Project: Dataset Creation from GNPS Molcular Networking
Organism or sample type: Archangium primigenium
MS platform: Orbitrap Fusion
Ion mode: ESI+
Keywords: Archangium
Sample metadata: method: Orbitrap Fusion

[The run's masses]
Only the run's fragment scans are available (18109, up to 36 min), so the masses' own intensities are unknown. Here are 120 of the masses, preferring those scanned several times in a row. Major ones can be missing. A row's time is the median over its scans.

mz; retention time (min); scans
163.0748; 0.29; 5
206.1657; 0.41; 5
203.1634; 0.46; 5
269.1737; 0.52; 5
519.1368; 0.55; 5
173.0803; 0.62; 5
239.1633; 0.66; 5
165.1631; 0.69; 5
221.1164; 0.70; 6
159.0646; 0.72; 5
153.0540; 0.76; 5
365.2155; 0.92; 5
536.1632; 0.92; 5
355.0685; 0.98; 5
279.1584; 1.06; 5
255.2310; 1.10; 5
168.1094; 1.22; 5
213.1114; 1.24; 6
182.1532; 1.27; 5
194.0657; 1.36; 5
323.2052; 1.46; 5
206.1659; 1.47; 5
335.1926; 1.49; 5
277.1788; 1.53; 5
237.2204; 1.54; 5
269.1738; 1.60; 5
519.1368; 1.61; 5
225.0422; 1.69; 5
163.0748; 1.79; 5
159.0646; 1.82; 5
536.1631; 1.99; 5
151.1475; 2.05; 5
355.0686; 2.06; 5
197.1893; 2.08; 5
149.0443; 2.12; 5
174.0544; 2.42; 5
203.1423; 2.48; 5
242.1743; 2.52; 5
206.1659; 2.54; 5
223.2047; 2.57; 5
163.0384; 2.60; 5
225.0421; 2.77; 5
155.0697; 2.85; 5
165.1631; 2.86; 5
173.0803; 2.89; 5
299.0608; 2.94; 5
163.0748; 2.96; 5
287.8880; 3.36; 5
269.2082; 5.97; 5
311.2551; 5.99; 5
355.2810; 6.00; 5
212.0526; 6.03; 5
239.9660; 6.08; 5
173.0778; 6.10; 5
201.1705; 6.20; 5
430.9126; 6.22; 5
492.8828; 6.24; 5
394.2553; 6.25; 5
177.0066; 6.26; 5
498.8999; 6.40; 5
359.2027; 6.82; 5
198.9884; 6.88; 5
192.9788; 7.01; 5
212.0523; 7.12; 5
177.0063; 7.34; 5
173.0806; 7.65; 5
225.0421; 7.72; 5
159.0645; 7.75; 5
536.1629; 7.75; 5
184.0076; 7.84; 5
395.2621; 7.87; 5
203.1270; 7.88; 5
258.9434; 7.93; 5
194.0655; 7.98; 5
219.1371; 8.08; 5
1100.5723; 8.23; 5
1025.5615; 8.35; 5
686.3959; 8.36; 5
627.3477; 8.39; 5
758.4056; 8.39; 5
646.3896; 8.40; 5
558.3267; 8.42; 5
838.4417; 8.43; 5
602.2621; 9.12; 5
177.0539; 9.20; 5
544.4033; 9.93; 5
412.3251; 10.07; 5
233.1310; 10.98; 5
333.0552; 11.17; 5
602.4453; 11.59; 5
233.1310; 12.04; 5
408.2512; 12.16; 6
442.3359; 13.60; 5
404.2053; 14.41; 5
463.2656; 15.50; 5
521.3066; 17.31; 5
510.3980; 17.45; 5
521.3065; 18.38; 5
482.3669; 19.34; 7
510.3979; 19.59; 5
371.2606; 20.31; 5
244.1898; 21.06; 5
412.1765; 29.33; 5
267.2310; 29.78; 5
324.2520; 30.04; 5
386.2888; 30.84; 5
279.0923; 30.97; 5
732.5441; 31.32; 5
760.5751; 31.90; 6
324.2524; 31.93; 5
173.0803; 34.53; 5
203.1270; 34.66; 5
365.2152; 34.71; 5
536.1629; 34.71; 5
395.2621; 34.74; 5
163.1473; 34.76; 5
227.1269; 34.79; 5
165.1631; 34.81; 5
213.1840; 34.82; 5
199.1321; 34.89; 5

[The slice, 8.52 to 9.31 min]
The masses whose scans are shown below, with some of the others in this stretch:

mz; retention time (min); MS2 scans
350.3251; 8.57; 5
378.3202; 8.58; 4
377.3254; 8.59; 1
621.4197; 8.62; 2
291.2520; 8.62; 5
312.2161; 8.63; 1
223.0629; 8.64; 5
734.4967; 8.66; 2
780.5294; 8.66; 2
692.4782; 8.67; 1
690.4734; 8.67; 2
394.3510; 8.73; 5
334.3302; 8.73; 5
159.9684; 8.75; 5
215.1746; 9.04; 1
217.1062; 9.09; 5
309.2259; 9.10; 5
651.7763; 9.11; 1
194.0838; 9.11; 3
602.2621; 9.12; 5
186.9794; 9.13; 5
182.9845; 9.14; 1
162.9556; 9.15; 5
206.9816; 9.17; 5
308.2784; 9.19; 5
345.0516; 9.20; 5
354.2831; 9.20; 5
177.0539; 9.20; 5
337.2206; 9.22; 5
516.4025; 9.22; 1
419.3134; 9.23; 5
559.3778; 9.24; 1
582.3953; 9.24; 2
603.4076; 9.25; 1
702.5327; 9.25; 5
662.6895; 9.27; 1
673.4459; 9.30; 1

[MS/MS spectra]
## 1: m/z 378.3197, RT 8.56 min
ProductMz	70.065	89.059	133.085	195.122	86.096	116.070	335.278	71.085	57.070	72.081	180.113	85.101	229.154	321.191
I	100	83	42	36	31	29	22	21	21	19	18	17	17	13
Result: Best ion formula, uncertain: C20H44NO5+. A better scan would help confirm this. Estimated probability 0.77.
Fragment ions:
- 57.070 = C4H9+
- 71.085 = C5H11+
- 85.101 = C6H13+
- 195.122 = C8H19O5+
- 335.278 = C18H39O5+

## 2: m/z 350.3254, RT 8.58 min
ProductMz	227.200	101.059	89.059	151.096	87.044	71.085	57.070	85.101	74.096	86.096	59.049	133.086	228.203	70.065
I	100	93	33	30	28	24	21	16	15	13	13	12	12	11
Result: Likely formula C19H40O4 ([M+NH4]+, ion C19H44NO4+). Estimated probability 0.87. Likely class: Organooxygen compounds.
Fragment ions:
- 57.070 = C4H9+
- 59.049 = C3H7O+
- 71.085 = C5H11+
- 85.101 = C6H13+
- 87.044 = C4H7O2+
- 101.059 = C5H9O2+
- 151.096 = C6H15O4+
Possible structures for C19H40O4 [M+NH4]+ (probability):
- 2-[2-(2-tridecoxyethoxy)ethoxy]ethanol, CCCCCCCCCCCCCOCCOCCOCCO, p=0.45
- 2-[2-[2-(11-methyldodecoxy)ethoxy]ethoxy]ethanol, CC(C)CCCCCCCCCCOCCOCCOCCO, p=0.05
- not listed, p=0.50

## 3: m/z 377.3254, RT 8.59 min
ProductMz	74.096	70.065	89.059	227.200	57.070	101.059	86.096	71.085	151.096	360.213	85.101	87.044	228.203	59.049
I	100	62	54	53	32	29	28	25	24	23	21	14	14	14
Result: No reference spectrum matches. Formula: undetermined. Low-mass fragments fit 151.096 C6H15O4+, 101.059 C5H9O2+, 89.059 C4H9O2+, 87.044 C4H7O2+, 86.096 C5H12N+, 85.101 C6H13+, 74.096 C4H12N+, 71.085 C5H11+, 70.065 C4H8N+, 59.049 C3H7O+, 57.070 C4H9+.

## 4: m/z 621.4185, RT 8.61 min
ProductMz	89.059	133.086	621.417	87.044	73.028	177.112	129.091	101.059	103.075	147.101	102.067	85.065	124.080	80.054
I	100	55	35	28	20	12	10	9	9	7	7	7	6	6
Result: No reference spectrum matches. Ranked ion formulas (unconfirmed): C32H61O11+ 0.72. Top candidate: [M+H]+ of C32H60O11. If C32H61O11+: fragment formulas: 177.112 C8H17O4+, 147.101 C7H15O3+, 129.091 C7H13O2+, 103.075 C5H11O2+, 101.059 C5H9O2+, 89.059 C4H9O2+, 87.044 C4H7O2+, 85.065 C5H9O+, 73.028 C3H5O2+.

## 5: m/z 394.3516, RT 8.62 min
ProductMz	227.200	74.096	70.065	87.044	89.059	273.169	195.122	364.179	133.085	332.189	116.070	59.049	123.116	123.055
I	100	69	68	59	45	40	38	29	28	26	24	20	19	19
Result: Best ion formula, uncertain: C21H48NO5+. Estimated probability 0.84.
Fragment ions:
- 59.049 = C3H7O+
- 87.044 = C4H7O2+
- 123.116 = C9H15+
- 195.122 = C8H19O5+

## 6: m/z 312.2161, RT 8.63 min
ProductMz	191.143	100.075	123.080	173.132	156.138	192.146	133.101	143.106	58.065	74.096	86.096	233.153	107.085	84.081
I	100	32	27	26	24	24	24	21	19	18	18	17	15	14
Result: Best ion formula, uncertain: C17H30NO4+. Estimated probability 0.74.
Fragment ions:
- 107.085 = C8H11+
- 123.080 = C8H11O+
- 143.106 = C8H15O2+
- 156.138 = C9H18NO+
- 191.143 = C13H19O+
- 233.153 = C15H21O2+

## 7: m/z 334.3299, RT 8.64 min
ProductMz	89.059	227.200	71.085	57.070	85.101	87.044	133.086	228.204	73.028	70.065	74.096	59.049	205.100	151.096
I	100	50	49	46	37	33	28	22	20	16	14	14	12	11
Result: Likely formula C19H40O3 ([M+NH4]+, ion C19H44NO3+). Estimated probability 0.78.
Fragment ions:
- 57.070 = C4H9+
- 59.049 = C3H7O+
- 71.085 = C5H11+
- 73.028 = C3H5O2+
- 85.101 = C6H13+
- 87.044 = C4H7O2+
Possible structures for C19H40O3 [M+NH4]+ (probability):
- 2-(2-pentadecoxyethoxy)ethanol, CCCCCCCCCCCCCCCOCCOCCO, p=0.46
- not listed, p=0.54

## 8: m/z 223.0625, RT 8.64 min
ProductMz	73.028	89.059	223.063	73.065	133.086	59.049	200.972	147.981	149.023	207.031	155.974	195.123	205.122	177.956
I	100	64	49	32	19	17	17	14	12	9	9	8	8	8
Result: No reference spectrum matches. Formula: undetermined. Low-mass fragments fit 89.059 C4H9O2+, 73.065 C4H9O+, 73.028 C3H5O2+, 59.049 C3H7O+.

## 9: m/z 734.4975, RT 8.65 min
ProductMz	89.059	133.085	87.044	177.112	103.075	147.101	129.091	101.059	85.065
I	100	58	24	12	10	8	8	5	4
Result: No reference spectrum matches. Formula: undetermined. Low-mass fragments fit 147.101 C7H15O3+, 129.091 C7H13O2+, 103.075 C5H11O2+, 101.059 C5H9O2+, 89.059 C4H9O2+, 87.044 C4H7O2+.

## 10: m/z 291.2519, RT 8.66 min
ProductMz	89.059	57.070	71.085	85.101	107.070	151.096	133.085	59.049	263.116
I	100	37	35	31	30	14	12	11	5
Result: Tentatively 2-[2-(2-decoxyethoxy)ethoxy]ethanol, CCCCCCCCCCOCCOCCOCCO or a related isomer (C16H34O4, [M+H]+). Estimated probability 0.55.
Fragment ions:
- 57.070 = C4H9+
- 59.049 = C3H7O+
- 71.085 = C5H11+
- 85.101 = C6H13+
- 107.070 = C4H11O3+
- 151.096 = C6H15O4+

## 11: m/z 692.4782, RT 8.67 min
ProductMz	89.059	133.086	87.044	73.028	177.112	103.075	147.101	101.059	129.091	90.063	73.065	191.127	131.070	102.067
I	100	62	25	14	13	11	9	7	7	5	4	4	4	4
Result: Best ion formula, uncertain: C32H70NO14+. Estimated probability 0.67. Likely class: Organooxygen compounds.
Fragment ions:
- 73.028 = C3H5O2+
- 73.065 = C4H9O+
- 87.044 = C4H7O2+
- 89.059 = C4H9O2+
- 101.059 = C5H9O2+
- 103.075 = C5H11O2+
- 129.091 = C7H13O2+
- 131.070 = C6H11O3+
- 147.101 = C7H15O3+
- 177.112 = C8H17O4+
- 191.127 = C9H19O4+
Possible structures for C32H66O14 [M+NH4]+ (probability):
- CC(CO)OCC(C)OCC(C)OCC(C)OCC(C)OCC(C)OCCOCCOCCOCCOCCOCCOCCO (in silico), p=0.10
- not listed, p=0.90

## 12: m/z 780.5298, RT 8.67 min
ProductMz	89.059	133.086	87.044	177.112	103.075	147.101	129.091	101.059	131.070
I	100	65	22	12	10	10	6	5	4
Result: Best ion formula, uncertain: C36H78NO16+. Estimated probability 0.65.
Fragment ions:
- 87.044 = C4H7O2+
- 89.059 = C4H9O2+
- 101.059 = C5H9O2+
- 103.075 = C5H11O2+
- 129.091 = C7H13O2+
- 131.070 = C6H11O3+
- 147.101 = C7H15O3+
- 177.112 = C8H17O4+

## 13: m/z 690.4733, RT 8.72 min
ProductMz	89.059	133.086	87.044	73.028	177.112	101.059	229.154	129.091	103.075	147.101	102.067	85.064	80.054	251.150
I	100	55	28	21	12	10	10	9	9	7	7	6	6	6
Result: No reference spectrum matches. Formula: undetermined. Low-mass fragments fit 147.101 C7H15O3+, 129.091 C7H13O2+, 103.075 C5H11O2+, 101.059 C5H9O2+, 89.059 C4H9O2+, 87.044 C4H7O2+, 85.064 C5H9O+, 73.028 C3H5O2+.

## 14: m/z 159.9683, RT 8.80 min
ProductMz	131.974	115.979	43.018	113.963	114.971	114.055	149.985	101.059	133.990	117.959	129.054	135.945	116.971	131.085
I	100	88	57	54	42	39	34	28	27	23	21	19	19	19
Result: Reads as iron adduct ion (FeC3H6NO3+). Estimated probability 0.97.

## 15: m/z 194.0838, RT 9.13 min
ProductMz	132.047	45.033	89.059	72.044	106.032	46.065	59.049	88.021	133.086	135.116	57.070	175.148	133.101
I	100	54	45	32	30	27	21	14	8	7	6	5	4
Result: Likely formula C7H15NO3S ([M+H]+, ion C7H16NO3S+). Estimated probability 0.99.
Fragment ions:
- 45.033 = C2H5O+
- 46.065 = C2H8N+
- 57.070 = C4H9+
- 59.049 = C3H7O+
- 72.044 = C3H6NO+
- 88.021 = C3H6NS+
- 89.059 = C4H9O2+
- 106.032 = C3H8NOS+
- 132.047 = C5H10NOS+

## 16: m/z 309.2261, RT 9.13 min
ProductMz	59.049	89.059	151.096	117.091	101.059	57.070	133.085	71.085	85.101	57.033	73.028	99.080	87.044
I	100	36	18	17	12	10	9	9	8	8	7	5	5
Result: Likely formula C15H32O6 ([M+H]+, ion C15H33O6+). Estimated probability 0.99. Likely class: Organooxygen compounds.
Fragment ions:
- 57.033 = C3H5O+
- 57.070 = C4H9+
- 59.049 = C3H7O+
- 71.085 = C5H11+
- 73.028 = C3H5O2+
- 85.101 = C6H13+
- 87.044 = C4H7O2+
- 89.059 = C4H9O2+
- 99.080 = C6H11O+
- 101.059 = C5H9O2+
- 117.091 = C6H13O2+
- 151.096 = C6H15O4+

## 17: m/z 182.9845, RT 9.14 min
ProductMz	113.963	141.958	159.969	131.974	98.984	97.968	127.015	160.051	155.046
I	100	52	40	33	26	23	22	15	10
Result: Reads as iron adduct ion (FeC5H7N2O2+). Estimated probability 0.93.

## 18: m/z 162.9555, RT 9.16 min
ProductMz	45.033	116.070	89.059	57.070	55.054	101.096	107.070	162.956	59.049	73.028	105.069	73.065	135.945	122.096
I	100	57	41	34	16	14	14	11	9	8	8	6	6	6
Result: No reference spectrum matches. Formula: undetermined.

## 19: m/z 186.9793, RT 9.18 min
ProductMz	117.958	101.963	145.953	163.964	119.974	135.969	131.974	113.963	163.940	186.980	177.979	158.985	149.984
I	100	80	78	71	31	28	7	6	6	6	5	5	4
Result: Likely inorganic or metal-containing ion. Estimated probability 0.80.

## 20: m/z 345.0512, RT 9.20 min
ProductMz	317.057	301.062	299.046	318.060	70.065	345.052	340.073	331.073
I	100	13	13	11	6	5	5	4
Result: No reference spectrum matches. Ranked ion formulas (unconfirmed): C18H14ClO5+ 0.37. Mass differences fit CO to 317.057, CO2 to 301.062, CH2O2 to 299.046. Low-mass fragments fit 70.065 C4H8N+.

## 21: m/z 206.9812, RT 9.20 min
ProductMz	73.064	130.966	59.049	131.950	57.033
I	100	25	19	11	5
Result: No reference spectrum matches. Ranked ion formulas (unconfirmed): C4H9KO5P+ 0.09. Mass differences fit C2H5NO2 to 131.950.

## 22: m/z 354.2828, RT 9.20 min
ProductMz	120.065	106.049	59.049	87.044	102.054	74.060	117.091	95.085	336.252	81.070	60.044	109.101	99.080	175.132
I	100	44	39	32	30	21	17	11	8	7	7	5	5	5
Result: The ion is C17H40NO6+. Estimated probability 0.93. Likely class: Organooxygen compounds. A better scan would help confirm this.
Fragment ions:
- 59.049 = C3H7O+
- 81.070 = C6H9+
- 87.044 = C4H7O2+
- 95.085 = C7H11+
- 99.080 = C6H11O+
- 109.101 = C8H13+
- 117.091 = C6H13O2+
- 175.132 = C9H19O3+

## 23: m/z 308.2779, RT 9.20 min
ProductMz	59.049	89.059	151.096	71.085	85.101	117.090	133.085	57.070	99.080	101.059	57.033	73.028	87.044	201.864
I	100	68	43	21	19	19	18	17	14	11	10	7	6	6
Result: Tentatively 2-[2-(2-decoxyethoxy)ethoxy]ethanol, CCCCCCCCCCOCCOCCOCCO or a related isomer (C16H34O4, [M+NH4]+). Estimated probability 0.51. Likely class: Organooxygen compounds.
Fragment ions:
- 57.033 = C3H5O+
- 57.070 = C4H9+
- 59.049 = C3H7O+
- 71.085 = C5H11+
- 73.028 = C3H5O2+
- 85.101 = C6H13+
- 87.044 = C4H7O2+
- 99.080 = C6H11O+
- 101.059 = C5H9O2+
- 117.090 = C6H13O2+
- 151.096 = C6H15O4+
Possible structures for C16H34O4 [M+NH4]+ (probability):
- 2-[2-(2-decoxyethoxy)ethoxy]ethanol, CCCCCCCCCCOCCOCCOCCO, p=0.14
- not listed, p=0.86

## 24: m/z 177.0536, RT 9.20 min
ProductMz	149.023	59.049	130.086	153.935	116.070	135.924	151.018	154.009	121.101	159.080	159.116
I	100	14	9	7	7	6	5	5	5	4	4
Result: Likely Monoethyl phthalate, CCOC(=O)c1ccccc1C(=O)O or a close isomer (C10H10O4, [M+H-H2O]+). Estimated probability 0.78.
Fragment ions:
- 149.023 = C8H5O3+
Possible structures for C10H10O4 [M+H-H2O]+ (probability):
- Monoethyl phthalate, CCOC(=O)c1ccccc1C(=O)O, p=0.23
- not listed, p=0.77

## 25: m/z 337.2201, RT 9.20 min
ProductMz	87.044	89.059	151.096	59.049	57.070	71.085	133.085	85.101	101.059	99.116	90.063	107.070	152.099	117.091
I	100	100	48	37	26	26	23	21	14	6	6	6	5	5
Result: Likely formula C16H32O7 ([M+H]+, ion C16H33O7+). Estimated probability 0.88.
Fragment ions:
- 57.070 = C4H9+
- 59.049 = C3H7O+
- 71.085 = C5H11+
- 85.101 = C6H13+
- 87.044 = C4H7O2+
- 89.059 = C4H9O2+
- 99.116 = C7H15+
- 101.059 = C5H9O2+
- 107.070 = C4H11O3+
- 117.091 = C6H13O2+
- 151.096 = C6H15O4+

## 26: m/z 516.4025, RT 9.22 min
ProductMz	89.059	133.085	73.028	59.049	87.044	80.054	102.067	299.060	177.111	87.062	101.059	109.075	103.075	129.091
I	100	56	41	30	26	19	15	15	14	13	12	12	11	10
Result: Best ion formula, uncertain: C32H54NO4+. Estimated probability 0.68.
Fragment ions:
- 59.049 = C3H7O+
- 73.028 = C3H5O2+
- 87.044 = C4H7O2+
- 101.059 = C5H9O2+
- 103.075 = C5H11O2+
- 129.091 = C7H13O2+

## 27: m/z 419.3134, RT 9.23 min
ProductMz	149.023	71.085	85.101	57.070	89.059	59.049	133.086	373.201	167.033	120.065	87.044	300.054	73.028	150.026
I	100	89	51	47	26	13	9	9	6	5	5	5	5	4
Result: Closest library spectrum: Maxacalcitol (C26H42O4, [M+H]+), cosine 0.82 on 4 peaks; too weak to name it. Ranked ion formulas (unconfirmed): C26H43O4+ 0.51. If C26H43O4+: peaks explained: 167.033 C8H7O4+, 149.023 C8H5O3+, 87.044 C4H7O2+, 85.101 C6H13+, 73.028 C3H5O2+, 71.085 C5H11+, 59.049 C3H7O+, 57.070 C4H9+.

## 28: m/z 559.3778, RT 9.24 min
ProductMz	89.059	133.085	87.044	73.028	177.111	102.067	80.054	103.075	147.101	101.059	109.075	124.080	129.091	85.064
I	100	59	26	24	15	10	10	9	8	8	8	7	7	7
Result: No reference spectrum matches. Formula: undetermined. Low-mass fragments fit 147.101 C7H15O3+, 129.091 C7H13O2+, 103.075 C5H11O2+, 101.059 C5H9O2+, 89.059 C4H9O2+, 87.044 C4H7O2+, 85.064 C5H9O+, 73.028 C3H5O2+.

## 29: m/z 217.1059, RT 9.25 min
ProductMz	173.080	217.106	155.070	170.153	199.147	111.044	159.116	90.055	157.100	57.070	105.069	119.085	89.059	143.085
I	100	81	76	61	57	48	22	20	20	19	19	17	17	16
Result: Tentatively Lactone G (AA-DEG), O=C1CCCCC(=O)OCCOCCO1 or a related isomer (C10H16O5, [M+H]+). Estimated probability 0.53.
Fragment ions:
- 57.070 = C4H9+
- 89.059 = C4H9O2+
- 105.069 = C8H9+
- 111.044 = C6H7O2+
- 119.085 = C9H11+
- 155.070 = C8H11O3+
- 173.080 = C8H13O4+
- 217.106 = C10H17O5+ (precursor)
Possible structures for C10H16O5 [M+H]+ (probability):
- Lactone G (AA-DEG), O=C1CCCCC(=O)OCCOCCO1, p=0.25
- not listed, p=0.75

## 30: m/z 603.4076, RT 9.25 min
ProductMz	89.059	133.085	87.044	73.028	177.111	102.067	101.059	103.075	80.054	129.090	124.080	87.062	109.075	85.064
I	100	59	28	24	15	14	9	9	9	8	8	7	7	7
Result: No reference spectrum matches. Ranked ion formulas (unconfirmed): C32H59O10+ 0.66. Top candidate: [M+H]+ of C32H58O10. If C32H59O10+: assigned product ions: 177.111 C8H17O4+, 129.090 C7H13O2+, 103.075 C5H11O2+, 101.059 C5H9O2+, 89.059 C4H9O2+, 87.044 C4H7O2+, 85.064 C5H9O+, 73.028 C3H5O2+.

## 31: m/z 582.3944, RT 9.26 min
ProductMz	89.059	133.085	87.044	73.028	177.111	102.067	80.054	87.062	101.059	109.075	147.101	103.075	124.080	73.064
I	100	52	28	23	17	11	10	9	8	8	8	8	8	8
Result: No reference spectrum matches. Formula: undetermined. Low-mass fragments fit 147.101 C7H15O3+, 103.075 C5H11O2+, 101.059 C5H9O2+, 89.059 C4H9O2+, 87.044 C4H7O2+, 73.064 C4H9O+, 73.028 C3H5O2+.

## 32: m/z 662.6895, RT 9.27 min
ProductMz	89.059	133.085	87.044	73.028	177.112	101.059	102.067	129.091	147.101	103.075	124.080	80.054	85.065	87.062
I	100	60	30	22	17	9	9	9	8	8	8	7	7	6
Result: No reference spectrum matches. Formula: undetermined. Low-mass fragments fit 147.101 C7H15O3+, 129.091 C7H13O2+, 103.075 C5H11O2+, 101.059 C5H9O2+, 89.059 C4H9O2+, 87.044 C4H7O2+, 85.065 C5H9O+, 73.028 C3H5O2+.

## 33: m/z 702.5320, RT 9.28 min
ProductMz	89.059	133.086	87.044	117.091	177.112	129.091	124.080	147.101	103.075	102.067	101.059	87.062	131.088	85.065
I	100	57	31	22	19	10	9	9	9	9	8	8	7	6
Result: Likely formula C35H72O12 ([M+NH4]+, ion C35H76NO12+). Estimated probability 0.78.
Fragment ions:
- 85.065 = C5H9O+
- 87.044 = C4H7O2+
- 89.059 = C4H9O2+
- 101.059 = C5H9O2+
- 103.075 = C5H11O2+
- 117.091 = C6H13O2+
- 129.091 = C7H13O2+
- 147.101 = C7H15O3+
- 177.112 = C8H17O4+

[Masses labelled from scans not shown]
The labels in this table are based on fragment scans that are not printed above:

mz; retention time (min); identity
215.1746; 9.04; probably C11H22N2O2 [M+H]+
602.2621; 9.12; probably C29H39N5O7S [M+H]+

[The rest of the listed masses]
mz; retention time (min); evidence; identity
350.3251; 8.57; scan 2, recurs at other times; probably C19H40O4 [M+NH4]+ (perhaps background, or a peak's tail)
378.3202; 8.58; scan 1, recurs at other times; tentatively C20H44NO5+ (perhaps background, or a peak's tail)
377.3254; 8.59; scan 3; unlabelled
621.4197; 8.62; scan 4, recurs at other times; unlabelled (perhaps background, or a peak's tail)
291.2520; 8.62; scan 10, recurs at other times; tentatively 2-[2-(2-decoxyethoxy)ethoxy]ethanol or an isomer, C16H34O4 [M+H]+, usually a lab contaminant (perhaps background, or a peak's tail)
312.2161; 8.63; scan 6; tentatively C17H30NO4+
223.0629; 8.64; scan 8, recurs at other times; unlabelled (perhaps background, or a peak's tail)
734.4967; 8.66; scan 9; unlabelled
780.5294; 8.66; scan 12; tentatively C36H78NO16+
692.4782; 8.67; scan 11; tentatively C32H70NO14+
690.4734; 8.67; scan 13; unlabelled
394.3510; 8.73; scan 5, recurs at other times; tentatively C21H48NO5+ (perhaps background, or a peak's tail)
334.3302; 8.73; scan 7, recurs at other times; probably C19H40O3 [M+NH4]+ (perhaps background, or a peak's tail)
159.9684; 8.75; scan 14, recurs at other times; probably an iron adduct ion (perhaps background, or a peak's tail)
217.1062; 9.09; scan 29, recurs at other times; tentatively Lactone G (AA-DEG) or an isomer, C10H16O5 [M+H]+, usually a lab contaminant (perhaps background, or a peak's tail)
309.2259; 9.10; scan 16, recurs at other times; probably C15H32O6 [M+H]+ (perhaps background, or a peak's tail)
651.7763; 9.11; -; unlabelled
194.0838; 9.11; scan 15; probably C7H15NO3S [M+H]+
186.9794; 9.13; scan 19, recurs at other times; probably an inorganic or metal-containing ion (perhaps background, or a peak's tail)
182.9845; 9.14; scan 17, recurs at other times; probably an iron adduct ion (perhaps background, or a peak's tail)
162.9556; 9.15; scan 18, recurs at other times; unlabelled (perhaps background, or a peak's tail)
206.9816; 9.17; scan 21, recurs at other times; unlabelled (perhaps background, or a peak's tail)
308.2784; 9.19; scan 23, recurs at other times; tentatively 2-[2-(2-decoxyethoxy)ethoxy]ethanol or an isomer, C16H34O4 [M+NH4]+, usually a lab contaminant (perhaps background, or a peak's tail)
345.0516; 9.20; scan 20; unlabelled
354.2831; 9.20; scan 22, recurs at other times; probably C17H40NO6+ (perhaps background, or a peak's tail)
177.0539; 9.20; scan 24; likely Monoethyl phthalate or an isomer, C10H10O4 [M+H-H2O]+, usually a lab contaminant
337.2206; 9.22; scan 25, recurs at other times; probably C16H32O7 [M+H]+ (perhaps background, or a peak's tail)
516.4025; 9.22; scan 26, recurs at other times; tentatively C32H54NO4+ (perhaps background, or a peak's tail)
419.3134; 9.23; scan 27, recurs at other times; unlabelled (perhaps background, or a peak's tail)
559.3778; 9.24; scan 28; unlabelled
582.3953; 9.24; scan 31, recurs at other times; unlabelled (perhaps background, or a peak's tail)
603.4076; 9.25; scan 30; unlabelled
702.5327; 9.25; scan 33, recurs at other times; probably C35H72O12 [M+NH4]+ (perhaps background, or a peak's tail)
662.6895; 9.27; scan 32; unlabelled
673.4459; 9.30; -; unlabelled